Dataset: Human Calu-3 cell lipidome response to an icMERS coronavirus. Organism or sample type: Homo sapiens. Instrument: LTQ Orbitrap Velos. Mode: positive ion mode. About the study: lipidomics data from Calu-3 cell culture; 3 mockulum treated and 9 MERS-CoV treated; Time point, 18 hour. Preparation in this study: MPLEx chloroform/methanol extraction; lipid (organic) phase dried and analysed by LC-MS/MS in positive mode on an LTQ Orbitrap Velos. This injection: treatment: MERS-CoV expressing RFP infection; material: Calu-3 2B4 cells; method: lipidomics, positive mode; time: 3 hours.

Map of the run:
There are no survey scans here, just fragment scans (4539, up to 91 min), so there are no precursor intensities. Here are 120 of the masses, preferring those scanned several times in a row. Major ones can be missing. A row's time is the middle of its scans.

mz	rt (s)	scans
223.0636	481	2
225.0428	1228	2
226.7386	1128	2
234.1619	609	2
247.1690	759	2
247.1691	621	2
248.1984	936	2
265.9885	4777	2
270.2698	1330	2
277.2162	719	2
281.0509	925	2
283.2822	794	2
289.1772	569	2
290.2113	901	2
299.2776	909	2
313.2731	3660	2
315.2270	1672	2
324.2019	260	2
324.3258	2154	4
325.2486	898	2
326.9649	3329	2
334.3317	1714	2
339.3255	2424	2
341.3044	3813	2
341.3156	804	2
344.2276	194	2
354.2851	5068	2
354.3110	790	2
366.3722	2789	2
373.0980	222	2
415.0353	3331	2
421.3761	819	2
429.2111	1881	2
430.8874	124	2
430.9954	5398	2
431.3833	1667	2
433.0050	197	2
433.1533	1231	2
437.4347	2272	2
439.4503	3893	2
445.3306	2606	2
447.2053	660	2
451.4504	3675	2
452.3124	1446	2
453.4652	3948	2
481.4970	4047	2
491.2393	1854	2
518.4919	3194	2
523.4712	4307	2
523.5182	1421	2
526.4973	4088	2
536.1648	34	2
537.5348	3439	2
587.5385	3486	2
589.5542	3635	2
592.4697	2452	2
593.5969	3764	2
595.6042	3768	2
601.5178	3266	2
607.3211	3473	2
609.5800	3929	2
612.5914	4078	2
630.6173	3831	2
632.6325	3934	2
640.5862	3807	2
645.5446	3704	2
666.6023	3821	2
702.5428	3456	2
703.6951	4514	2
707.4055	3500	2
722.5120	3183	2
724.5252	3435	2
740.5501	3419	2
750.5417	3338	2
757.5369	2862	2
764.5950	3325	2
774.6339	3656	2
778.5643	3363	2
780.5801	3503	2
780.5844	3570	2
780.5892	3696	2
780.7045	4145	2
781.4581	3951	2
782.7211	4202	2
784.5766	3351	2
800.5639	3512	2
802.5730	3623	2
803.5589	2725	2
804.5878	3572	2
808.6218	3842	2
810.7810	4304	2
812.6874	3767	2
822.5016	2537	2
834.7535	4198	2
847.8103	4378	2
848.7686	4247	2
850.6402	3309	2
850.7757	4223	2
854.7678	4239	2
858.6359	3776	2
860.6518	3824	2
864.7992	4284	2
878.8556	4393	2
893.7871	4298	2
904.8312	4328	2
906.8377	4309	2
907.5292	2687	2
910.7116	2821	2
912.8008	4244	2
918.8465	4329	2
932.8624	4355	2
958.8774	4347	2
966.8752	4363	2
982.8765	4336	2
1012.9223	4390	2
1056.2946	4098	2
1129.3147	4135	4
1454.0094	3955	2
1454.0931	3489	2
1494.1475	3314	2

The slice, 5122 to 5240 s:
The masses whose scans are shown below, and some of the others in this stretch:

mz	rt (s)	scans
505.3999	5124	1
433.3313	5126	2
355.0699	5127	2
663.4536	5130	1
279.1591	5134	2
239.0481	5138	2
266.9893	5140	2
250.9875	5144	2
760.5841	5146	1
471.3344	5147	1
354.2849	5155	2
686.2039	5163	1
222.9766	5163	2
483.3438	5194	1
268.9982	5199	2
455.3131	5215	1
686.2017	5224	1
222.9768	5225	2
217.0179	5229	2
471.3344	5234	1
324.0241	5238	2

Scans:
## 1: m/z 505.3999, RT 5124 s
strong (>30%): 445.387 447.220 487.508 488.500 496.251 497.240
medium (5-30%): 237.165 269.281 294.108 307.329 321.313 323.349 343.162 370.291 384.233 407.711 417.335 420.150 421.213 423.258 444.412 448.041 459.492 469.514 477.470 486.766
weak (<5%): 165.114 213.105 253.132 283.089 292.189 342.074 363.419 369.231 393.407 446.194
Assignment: Tentative composition C30H53N2O4+. This scan alone may not settle the call. Some main peaks are unassigned, so the spectrum may be mixed.

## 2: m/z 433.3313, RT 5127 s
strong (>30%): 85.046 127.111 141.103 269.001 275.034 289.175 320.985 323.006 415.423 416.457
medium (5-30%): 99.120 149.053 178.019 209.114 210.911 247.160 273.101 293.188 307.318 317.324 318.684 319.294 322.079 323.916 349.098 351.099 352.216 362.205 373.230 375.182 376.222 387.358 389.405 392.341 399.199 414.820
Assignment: Tentative composition C27H45O4+. Some main peaks are unassigned, so the spectrum may be mixed.

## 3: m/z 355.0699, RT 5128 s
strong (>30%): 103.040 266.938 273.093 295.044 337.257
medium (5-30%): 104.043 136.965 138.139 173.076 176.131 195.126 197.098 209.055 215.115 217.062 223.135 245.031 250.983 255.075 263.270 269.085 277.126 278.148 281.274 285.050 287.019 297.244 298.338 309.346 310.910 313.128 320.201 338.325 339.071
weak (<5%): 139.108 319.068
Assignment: Likely siloxane background ion. This scan alone may not settle the call.

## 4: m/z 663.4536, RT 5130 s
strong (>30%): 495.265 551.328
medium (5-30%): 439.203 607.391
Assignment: Tentatively Tris(2,4-di-tert-butylphenyl)phosphate, CC(C)(C)c1ccc(OP(=O)(Oc2ccc(C(C)(C)C)cc2C(C)(C)C)Oc2ccc(C(C)(C)C)cc2C(C)(C)C)c(C(C)(C)C)c1 (C42H63O4P, [M+H]+). Likely class: Organic phosphoric acids and derivatives.
Assigned peaks:
- 607.391 C38H56O4P+ (C4H8 lost)
- 551.328 C34H48O4P+
- 495.265 C30H40O4P+
- 439.203 C26H32O4P+
Candidates for C42H63O4P [M+H]+, with the chance of each:
- Tris(2,4-di-tert-butylphenyl)phosphate, CC(C)(C)c1ccc(OP(=O)(Oc2ccc(C(C)(C)C)cc2C(C)(C)C)Oc2ccc(C(C)(C)C)cc2C(C)(C)C)c(C(C)(C)C)c1, p=0.54
- tris(3,5-ditert-butylphenyl) phosphate, CC(C)(C)c1cc(OP(=O)(Oc2cc(C(C)(C)C)cc(C(C)(C)C)c2)Oc2cc(C(C)(C)C)cc(C(C)(C)C)c2)cc(C(C)(C)C)c1, p=0.04
- not listed, p=0.42

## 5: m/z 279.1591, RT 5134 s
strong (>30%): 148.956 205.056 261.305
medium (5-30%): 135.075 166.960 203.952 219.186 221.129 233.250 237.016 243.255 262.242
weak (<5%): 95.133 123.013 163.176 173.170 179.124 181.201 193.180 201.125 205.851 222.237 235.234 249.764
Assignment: Tentative composition C16H23O4+. This scan alone may not settle the call. Some main peaks are unassigned, so the spectrum may be mixed.

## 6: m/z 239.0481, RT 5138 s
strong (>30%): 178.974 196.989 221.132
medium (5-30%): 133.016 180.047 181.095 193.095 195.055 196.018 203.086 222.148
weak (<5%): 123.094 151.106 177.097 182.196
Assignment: Likely inorganic or metal-containing ion. This scan alone may not settle the call.

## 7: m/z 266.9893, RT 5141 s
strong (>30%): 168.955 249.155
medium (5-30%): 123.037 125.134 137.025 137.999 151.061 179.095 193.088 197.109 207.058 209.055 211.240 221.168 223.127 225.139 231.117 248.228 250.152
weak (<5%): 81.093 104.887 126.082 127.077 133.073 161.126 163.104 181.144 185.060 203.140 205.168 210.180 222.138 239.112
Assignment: Likely inorganic or metal-containing ion. This scan alone may not settle the call.

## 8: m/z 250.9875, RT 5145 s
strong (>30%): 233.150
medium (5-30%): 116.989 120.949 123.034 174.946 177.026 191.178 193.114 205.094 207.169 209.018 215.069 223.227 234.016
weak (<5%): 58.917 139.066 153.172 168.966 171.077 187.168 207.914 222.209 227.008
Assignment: Likely inorganic or metal-containing ion. This scan alone may not settle the call.

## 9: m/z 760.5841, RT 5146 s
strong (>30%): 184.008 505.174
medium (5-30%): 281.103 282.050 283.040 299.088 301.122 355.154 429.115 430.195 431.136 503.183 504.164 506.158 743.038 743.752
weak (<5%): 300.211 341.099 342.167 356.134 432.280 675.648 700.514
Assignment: Ion formula C42H83NO8P+; adduct and structure open.

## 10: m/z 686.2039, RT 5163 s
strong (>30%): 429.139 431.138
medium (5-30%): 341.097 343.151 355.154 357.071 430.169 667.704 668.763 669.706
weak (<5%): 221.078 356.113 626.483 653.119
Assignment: Likely siloxane background ion. This scan alone may not settle the call.

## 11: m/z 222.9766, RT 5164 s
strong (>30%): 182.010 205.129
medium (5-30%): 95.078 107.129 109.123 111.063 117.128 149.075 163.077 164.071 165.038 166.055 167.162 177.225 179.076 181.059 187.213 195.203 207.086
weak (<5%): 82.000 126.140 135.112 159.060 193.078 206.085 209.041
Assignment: Likely inorganic or metal-containing ion. This scan alone may not settle the call.

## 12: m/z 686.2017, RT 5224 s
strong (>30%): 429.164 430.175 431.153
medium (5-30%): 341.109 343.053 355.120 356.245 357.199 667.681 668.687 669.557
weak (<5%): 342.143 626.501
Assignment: Likely siloxane background ion. This scan alone may not settle the call.

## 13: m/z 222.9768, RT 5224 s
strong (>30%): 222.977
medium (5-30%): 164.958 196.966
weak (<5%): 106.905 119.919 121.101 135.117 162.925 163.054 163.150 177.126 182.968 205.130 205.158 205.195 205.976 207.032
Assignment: Likely inorganic or metal-containing ion.

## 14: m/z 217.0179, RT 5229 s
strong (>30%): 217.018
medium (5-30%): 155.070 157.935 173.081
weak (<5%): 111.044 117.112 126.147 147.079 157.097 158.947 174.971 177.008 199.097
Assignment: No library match. No confident formula. Small ions: 111.044 C6H7O2+.

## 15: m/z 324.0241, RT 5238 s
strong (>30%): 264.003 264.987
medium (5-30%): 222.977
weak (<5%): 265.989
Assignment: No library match. Candidate ion formulas, none certain: C8H16KNO8P+ 0.42. Losses from the precursor: C2H4O2 to 264.003.

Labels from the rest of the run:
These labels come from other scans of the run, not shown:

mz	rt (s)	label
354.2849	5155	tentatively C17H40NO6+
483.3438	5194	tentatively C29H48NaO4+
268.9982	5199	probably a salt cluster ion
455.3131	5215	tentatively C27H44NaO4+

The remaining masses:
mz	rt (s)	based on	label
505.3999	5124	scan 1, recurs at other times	tentatively C30H53N2O4+ (the spectrum may be mixed) (perhaps background, or a peak's tail)
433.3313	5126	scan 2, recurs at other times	tentatively C27H45O4+ (the spectrum may be mixed) (perhaps background, or a peak's tail)
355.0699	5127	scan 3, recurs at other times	probably a siloxane background ion (perhaps background, or a peak's tail)
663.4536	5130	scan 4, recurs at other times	tentatively Tris(2,4-di-tert-butylphenyl)phosphate, C42H63O4P [M+H]+, usually a lab contaminant (perhaps background, or a peak's tail)
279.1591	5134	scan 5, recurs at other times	tentatively C16H23O4+ (the spectrum may be mixed) (perhaps background, or a peak's tail)
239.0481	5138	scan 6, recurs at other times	probably an inorganic or metal-containing ion (perhaps background, or a peak's tail)
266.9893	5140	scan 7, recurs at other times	probably an inorganic or metal-containing ion (perhaps background, or a peak's tail)
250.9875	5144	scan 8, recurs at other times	probably an inorganic or metal-containing ion (perhaps background, or a peak's tail)
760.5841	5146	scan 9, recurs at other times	probably C42H83NO8P+ (perhaps background, or a peak's tail)
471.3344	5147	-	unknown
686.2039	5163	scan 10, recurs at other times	probably a siloxane background ion (perhaps background, or a peak's tail)
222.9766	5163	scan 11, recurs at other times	probably an inorganic or metal-containing ion (perhaps background, or a peak's tail)
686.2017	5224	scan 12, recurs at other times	probably a siloxane background ion (perhaps background, or a peak's tail)
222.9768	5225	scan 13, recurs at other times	probably an inorganic or metal-containing ion (perhaps background, or a peak's tail)
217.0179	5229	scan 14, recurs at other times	unknown (perhaps background, or a peak's tail)
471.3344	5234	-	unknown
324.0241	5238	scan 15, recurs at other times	unknown (perhaps background, or a peak's tail)